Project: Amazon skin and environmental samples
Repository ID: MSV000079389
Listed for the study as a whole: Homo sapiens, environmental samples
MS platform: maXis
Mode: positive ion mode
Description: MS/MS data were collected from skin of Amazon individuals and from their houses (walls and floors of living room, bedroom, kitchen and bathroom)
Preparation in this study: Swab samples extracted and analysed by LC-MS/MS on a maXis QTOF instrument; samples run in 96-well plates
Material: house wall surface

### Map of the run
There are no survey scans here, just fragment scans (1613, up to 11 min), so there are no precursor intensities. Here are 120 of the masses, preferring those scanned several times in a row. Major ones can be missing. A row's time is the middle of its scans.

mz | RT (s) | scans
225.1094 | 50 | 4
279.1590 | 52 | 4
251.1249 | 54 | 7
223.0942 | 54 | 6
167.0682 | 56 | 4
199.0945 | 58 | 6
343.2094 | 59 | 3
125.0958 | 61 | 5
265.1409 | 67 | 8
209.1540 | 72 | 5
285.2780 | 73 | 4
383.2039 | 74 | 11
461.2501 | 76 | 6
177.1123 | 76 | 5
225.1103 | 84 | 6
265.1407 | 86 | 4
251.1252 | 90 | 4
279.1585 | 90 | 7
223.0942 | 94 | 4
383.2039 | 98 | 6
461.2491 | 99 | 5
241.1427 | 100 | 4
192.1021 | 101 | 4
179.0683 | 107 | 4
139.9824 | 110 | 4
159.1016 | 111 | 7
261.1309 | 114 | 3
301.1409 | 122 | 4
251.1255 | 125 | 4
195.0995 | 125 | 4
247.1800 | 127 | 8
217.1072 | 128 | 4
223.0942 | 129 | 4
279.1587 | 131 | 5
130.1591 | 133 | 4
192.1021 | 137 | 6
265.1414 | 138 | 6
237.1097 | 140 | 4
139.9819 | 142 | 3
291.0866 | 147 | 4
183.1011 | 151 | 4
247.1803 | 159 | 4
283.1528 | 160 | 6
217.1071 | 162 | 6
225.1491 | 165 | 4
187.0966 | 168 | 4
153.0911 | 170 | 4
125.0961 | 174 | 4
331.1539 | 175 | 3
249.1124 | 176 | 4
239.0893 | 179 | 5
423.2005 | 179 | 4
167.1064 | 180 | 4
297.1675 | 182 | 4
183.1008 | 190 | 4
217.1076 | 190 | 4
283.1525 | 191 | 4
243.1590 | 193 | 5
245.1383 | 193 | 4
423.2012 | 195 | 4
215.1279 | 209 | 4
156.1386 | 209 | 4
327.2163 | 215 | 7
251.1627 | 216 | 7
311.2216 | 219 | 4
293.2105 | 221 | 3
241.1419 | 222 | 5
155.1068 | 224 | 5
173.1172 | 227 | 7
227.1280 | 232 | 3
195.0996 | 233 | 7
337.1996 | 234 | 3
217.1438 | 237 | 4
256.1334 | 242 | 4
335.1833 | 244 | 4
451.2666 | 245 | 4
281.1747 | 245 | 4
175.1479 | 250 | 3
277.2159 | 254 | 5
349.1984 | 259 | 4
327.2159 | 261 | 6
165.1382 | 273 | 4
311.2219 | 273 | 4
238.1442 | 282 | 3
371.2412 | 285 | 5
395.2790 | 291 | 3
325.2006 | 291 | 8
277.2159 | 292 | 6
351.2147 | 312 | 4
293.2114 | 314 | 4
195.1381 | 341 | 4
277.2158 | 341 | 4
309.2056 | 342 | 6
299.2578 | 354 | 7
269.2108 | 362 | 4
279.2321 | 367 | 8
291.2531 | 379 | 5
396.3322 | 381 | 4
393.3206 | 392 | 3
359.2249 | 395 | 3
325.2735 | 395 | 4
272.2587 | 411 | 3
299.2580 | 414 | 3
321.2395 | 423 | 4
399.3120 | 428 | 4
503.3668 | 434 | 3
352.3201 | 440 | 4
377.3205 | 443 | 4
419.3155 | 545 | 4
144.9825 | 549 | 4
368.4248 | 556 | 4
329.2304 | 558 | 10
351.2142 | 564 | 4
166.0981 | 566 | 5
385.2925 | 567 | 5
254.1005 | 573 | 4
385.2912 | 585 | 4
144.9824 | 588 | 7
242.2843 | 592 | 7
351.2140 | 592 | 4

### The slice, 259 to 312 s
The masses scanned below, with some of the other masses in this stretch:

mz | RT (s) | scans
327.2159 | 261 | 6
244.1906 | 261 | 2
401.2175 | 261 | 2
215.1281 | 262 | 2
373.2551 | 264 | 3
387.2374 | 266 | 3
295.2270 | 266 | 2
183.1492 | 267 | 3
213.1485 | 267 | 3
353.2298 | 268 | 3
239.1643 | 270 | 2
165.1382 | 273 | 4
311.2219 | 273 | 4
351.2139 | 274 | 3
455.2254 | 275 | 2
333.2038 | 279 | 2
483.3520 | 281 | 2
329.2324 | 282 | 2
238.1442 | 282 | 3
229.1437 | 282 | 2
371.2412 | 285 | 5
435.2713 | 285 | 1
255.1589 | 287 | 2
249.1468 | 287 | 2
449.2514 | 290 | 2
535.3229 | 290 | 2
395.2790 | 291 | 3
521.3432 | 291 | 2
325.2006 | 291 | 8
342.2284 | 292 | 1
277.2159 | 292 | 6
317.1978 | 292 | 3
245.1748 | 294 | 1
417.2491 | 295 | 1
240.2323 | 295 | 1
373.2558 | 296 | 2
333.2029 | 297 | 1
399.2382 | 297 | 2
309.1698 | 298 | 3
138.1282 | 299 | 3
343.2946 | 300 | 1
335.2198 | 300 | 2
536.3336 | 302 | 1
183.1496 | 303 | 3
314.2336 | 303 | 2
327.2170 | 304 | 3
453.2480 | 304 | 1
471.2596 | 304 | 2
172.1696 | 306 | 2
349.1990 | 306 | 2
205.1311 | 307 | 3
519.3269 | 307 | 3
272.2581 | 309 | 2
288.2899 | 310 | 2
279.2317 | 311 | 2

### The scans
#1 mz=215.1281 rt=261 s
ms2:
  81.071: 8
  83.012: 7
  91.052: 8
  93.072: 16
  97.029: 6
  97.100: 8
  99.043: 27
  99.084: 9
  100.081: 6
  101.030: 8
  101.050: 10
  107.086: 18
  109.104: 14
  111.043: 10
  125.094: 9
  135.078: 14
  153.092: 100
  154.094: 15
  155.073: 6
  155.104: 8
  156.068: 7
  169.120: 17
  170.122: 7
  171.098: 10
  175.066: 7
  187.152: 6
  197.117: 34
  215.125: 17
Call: The ion is C11H19O4+.
Peaks:
- 197.117 C11H17O3+ (H2O lost)
- 153.092 C9H13O2+ (C2H6O2 lost)
- 107.086 C8H11+
- 99.043 C5H7O2+
- 97.100 C7H13+
- 97.029 C5H5O2+
- 83.012 C4H3O2+

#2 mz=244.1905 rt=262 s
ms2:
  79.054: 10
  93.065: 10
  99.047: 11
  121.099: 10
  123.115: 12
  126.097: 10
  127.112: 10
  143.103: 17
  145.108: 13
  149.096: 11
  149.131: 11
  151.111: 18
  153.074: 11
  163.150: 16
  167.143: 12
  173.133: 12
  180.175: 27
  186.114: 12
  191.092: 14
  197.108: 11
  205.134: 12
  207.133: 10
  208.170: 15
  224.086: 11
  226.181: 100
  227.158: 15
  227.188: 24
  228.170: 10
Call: The ion is C13H26NO3+.
Peaks:
- 226.181 C13H24NO2+ (H2O lost)
- 208.170 C13H22NO+ (2 H2O lost)
- 180.175 C12H22N+ (CH2O2 + H2O lost)
- 173.133 C13H17+
- 167.143 C11H19O+ (C2H7NO2 lost)
- 151.111 C10H15O+
- 149.096 C10H13O+
- 127.112 C8H15O+
- 79.054 C6H7+

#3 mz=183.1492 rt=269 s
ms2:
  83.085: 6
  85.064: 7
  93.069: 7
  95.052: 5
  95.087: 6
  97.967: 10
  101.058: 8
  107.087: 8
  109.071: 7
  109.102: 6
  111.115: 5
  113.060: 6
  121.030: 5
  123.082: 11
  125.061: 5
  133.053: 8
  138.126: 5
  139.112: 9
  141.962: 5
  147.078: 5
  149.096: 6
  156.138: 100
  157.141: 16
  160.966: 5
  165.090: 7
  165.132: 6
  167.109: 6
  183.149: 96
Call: C10H19N2O+; most likely C10H18N2O as [M+H]+. No structure assigned.
Peaks:
- 183.149 precursor
- 156.138 C9H18NO+ (HCN lost)
- 139.112 C9H15O+ (CH4N2 lost)
- 109.102 C8H13+ (C2H6N2O lost)
- 85.064 C5H9O+ (C5H10N2 lost)
- 83.085 C6H11+

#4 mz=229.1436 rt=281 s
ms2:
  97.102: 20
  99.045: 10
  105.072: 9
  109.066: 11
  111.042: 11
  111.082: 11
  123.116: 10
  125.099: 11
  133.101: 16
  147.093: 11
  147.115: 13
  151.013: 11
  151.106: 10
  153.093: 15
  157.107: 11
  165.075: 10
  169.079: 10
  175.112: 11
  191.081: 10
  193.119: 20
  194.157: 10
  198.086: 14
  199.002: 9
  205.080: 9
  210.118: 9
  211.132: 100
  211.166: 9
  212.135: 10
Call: The ion is C12H21O4+.
Peaks:
- 211.132 C12H19O3+ (H2O lost)
- 175.112 C12H15O+ (3 H2O lost)
- 133.101 C10H13+
- 123.116 C9H15+
- 97.102 C7H13+

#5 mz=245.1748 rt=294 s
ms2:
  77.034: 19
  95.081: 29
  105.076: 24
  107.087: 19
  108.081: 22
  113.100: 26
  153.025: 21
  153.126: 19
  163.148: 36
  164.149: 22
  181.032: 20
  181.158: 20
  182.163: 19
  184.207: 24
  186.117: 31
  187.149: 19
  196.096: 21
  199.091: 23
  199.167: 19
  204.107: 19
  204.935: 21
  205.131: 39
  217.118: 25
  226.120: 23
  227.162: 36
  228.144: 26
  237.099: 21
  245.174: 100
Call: Best ion formula, uncertain: C13H25O4+. Much of the strong signal is not assigned to this ion.

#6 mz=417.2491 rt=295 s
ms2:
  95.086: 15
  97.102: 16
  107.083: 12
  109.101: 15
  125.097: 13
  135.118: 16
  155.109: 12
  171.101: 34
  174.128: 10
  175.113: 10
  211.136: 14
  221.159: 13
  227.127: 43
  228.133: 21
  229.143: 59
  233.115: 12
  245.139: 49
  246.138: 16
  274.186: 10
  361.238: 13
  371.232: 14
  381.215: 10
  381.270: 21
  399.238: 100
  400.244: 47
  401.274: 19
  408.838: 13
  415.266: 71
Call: Best ion formula, uncertain: C21H37O8+.
Peaks:
- 399.238 C21H35O7+ (H2O lost)
- 245.139 C12H21O5+
- 229.143 C12H21O4+
- 227.127 C12H19O4+
- 171.101 C9H15O3+
- 135.118 C10H15+
- 125.097 C8H13O+
- 109.101 C8H13+
- 97.102 C7H13+
- 95.086 C7H11+

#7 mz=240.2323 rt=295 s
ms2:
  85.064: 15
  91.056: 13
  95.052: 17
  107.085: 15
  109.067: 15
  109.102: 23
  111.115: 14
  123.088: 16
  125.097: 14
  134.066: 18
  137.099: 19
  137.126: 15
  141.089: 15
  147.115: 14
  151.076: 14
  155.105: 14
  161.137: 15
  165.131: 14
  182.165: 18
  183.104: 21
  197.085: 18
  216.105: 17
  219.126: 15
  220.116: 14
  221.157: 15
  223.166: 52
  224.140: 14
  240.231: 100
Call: Best ion formula, uncertain: C15H30NO+. Much of the strong signal is not assigned to this ion.

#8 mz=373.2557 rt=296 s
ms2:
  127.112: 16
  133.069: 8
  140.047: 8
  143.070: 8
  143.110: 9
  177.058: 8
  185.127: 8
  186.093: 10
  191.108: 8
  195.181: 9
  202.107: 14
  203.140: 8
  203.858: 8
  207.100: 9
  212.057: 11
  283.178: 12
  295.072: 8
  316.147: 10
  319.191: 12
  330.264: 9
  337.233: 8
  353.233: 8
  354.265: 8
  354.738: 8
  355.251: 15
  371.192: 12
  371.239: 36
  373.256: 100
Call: Neutral losses: 2 H2O to 337.233. Fragments with one fitting formula: 127.112 C8H15O+.

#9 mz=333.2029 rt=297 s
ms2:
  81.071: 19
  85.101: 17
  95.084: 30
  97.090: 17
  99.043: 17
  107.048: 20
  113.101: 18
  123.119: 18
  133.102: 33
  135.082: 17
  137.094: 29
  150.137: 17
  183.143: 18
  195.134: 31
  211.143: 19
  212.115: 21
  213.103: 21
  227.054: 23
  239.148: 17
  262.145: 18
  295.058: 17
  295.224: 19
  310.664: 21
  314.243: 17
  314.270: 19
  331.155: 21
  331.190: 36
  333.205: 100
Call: Best ion formula, uncertain: C18H30NaO4+. Another ion of the same compound would help confirm this. Much of the strong signal is not assigned to this ion.

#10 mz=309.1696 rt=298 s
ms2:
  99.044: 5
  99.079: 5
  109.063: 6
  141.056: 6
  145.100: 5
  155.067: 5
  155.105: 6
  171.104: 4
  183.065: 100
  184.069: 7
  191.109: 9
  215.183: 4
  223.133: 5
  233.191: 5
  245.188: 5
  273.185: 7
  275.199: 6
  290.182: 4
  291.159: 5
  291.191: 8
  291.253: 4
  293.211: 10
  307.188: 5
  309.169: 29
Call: Best ion formula, uncertain: C17H25O5+.
Structure candidates for C17H24O5 [M+H]+, most likely first:
- 0.29 Neovasinin, CCC(C)C=C(C)C1OCc2c(oc(=O)c(C)c2O)C1(C)O
- 0.71 other
Peaks:
- 309.169 precursor
- 291.159 C17H23O4+ (H2O lost)
- 223.133 C13H19O3+ (C4H6O2 lost)
- 183.065 C9H11O4+
- 145.100 C11H13+
- 99.044 C5H7O2+

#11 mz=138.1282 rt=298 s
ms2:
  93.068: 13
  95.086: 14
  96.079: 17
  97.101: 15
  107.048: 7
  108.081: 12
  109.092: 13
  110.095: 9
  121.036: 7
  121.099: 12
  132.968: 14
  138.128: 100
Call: The ion is C9H16N+. This scan alone may not settle the call.

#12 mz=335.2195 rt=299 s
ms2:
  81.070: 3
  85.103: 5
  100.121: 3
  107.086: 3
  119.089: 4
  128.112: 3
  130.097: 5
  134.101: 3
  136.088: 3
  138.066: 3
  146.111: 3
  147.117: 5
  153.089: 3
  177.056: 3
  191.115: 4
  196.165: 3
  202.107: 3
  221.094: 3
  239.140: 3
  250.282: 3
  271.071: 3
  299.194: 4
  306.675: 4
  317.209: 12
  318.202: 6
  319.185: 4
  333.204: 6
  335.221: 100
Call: Best ion formula, uncertain: C18H32NaO4+.

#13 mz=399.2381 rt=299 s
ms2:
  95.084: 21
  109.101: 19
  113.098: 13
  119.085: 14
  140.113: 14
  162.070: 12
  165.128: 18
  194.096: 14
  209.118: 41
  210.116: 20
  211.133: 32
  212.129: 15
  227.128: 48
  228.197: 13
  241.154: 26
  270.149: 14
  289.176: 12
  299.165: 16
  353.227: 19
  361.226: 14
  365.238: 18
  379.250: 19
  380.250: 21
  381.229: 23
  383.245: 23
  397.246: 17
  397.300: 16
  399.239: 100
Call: Best ion formula, uncertain: C21H35O7+.

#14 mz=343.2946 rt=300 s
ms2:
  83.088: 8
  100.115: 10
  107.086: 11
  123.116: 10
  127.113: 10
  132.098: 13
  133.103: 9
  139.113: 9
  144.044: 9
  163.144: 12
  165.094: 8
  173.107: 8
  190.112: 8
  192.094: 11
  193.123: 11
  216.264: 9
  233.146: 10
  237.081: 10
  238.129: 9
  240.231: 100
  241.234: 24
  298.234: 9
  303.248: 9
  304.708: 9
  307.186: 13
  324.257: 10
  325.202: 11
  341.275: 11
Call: Best ion formula, uncertain: C19H39N2O3+. This scan alone may not settle the call.

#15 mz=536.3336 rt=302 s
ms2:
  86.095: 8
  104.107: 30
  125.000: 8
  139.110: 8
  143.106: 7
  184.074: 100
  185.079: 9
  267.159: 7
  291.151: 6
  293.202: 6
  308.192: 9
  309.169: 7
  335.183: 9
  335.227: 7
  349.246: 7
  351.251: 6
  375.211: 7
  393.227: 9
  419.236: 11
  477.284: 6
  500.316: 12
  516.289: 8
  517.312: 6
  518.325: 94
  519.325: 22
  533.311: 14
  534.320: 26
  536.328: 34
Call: C26H51NO8P+; most likely C26H50NO8P as [M+H]+. No structure assigned.
Peaks:
- 518.325 C26H49NO7P+ (H2O lost)
- 500.316 C26H47NO6P+ (2 H2O lost)
- 419.236 C24H36O4P+
- 351.251 C21H35O4+
- 267.159 C15H23O4+
- 184.074 C5H15NO4P+
- 143.106 C8H15O2+
- 125.000 C2H6O4P+
- 104.107 C5H14NO+

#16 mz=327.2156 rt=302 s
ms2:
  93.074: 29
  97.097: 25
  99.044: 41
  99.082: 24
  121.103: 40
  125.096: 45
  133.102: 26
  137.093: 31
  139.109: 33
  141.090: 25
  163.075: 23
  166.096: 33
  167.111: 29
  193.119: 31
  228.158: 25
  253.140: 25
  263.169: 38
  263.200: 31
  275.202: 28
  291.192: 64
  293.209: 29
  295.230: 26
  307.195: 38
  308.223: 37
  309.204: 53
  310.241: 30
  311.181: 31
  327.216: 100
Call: Best ion formula, uncertain: C18H31O5+. This scan alone may not settle the call. Much of the strong signal is not assigned to this ion.

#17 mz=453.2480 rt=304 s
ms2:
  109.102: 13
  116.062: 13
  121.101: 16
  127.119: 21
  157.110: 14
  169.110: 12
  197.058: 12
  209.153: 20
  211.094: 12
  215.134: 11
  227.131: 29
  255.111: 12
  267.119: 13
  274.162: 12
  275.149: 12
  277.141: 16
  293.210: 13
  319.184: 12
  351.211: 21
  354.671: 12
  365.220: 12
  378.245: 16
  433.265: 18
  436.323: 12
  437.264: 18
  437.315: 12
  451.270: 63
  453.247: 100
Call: Fragments with one fitting formula: 121.101 C9H13+, 109.102 C8H13+.

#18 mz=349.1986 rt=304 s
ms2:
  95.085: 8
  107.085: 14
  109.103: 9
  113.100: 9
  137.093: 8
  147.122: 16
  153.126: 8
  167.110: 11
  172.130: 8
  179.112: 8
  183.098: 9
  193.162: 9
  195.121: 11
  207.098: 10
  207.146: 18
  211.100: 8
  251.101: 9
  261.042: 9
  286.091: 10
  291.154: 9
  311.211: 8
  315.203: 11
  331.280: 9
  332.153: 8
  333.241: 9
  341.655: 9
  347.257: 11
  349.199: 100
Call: Best ion formula, uncertain: C18H30NaO5+. Another ion of the same compound would help confirm this.

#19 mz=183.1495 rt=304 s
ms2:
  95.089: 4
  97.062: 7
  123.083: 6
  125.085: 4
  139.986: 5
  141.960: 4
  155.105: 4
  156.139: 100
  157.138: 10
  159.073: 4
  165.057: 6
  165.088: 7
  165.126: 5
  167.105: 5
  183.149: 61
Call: Best ion formula, uncertain: C10H19N2O+.
Peaks:
- 183.149 precursor
- 156.139 C9H18NO+ (HCN lost)

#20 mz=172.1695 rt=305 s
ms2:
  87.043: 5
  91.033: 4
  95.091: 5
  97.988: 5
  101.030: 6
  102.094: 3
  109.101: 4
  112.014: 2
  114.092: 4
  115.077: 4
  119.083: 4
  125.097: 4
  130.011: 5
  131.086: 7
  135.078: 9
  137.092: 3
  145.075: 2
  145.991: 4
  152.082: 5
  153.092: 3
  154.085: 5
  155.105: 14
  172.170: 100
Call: Best ion formula, uncertain: C10H22NO+. This scan alone may not settle the call.

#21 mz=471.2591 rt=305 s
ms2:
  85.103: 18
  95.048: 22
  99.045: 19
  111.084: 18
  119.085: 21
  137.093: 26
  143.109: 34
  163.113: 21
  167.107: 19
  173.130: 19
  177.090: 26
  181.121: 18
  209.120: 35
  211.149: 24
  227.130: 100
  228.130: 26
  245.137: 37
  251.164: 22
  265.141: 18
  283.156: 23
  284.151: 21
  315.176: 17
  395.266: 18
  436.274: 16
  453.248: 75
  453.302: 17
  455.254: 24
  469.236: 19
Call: Neutral losses: H2O to 453.248. Fragments with one fitting formula: 99.045 C5H7O2+. Candidate ion formulas, none certain: C23H36N4NaO5+ 0.09.

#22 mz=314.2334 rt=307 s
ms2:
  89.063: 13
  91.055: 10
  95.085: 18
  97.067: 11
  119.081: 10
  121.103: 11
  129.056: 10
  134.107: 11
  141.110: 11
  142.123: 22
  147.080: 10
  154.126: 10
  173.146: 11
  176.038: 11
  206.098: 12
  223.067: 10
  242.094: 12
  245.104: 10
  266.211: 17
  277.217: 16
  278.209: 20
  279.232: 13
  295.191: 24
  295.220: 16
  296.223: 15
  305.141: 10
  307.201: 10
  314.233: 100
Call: Best ion formula, uncertain: C17H32NO4+.

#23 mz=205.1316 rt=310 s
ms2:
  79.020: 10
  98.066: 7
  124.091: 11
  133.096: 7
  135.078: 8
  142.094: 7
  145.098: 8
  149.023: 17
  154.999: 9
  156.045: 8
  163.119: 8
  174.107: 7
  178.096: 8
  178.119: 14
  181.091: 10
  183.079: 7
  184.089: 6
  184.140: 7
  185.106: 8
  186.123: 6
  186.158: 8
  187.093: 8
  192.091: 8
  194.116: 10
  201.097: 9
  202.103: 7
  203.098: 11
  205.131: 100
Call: Best ion formula, uncertain: C10H18N2NaO+. Another ion of the same compound would help confirm this.

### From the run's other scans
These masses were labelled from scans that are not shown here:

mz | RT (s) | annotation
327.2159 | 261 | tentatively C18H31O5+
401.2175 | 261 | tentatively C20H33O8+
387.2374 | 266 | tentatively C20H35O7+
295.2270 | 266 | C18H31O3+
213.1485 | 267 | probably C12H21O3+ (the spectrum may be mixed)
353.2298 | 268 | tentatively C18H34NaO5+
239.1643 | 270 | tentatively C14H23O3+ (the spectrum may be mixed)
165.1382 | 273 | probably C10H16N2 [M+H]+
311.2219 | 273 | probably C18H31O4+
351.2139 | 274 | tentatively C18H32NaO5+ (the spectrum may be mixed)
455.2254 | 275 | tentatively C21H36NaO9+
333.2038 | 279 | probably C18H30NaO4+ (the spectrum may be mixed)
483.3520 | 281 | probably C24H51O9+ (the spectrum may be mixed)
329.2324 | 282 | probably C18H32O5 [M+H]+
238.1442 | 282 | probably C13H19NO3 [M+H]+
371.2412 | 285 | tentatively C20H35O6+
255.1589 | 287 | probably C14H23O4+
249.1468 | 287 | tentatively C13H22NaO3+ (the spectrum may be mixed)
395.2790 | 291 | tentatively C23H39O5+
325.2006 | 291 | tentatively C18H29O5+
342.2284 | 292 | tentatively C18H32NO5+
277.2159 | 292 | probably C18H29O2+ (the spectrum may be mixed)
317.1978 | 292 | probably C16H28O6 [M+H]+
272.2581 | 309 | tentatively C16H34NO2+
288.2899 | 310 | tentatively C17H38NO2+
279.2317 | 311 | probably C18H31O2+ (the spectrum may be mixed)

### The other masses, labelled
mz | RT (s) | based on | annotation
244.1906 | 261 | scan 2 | C13H26NO3+
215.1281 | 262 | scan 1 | C11H19O4+
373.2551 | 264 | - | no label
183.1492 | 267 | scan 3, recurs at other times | probably C10H18N2O [M+H]+ (perhaps background, or a peak's tail)
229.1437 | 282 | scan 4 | C12H21O4+
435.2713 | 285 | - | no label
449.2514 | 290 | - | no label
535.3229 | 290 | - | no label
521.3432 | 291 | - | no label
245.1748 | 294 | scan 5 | tentatively C13H25O4+ (the spectrum may be mixed)
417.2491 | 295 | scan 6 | tentatively C21H37O8+
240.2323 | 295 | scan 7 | tentatively C15H30NO+ (the spectrum may be mixed)
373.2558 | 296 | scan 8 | no label
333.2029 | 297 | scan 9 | tentatively C18H30NaO4+ (the spectrum may be mixed)
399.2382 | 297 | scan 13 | tentatively C21H35O7+
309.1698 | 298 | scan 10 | tentatively C17H25O5+
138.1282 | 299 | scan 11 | probably C9H16N+
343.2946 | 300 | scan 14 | tentatively C19H39N2O3+
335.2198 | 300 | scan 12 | tentatively C18H32NaO4+
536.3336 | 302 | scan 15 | probably C26H50NO8P [M+H]+
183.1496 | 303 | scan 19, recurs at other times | tentatively C10H19N2O+ (perhaps background, or a peak's tail)
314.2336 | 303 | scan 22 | tentatively C17H32NO4+
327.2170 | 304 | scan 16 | tentatively C18H31O5+ (the spectrum may be mixed)
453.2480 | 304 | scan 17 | no label
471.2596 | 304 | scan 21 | no label
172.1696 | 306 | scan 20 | tentatively C10H22NO+
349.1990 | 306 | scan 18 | tentatively C18H30NaO5+
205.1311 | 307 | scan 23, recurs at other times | tentatively C10H18N2NaO+ (perhaps background, or a peak's tail)
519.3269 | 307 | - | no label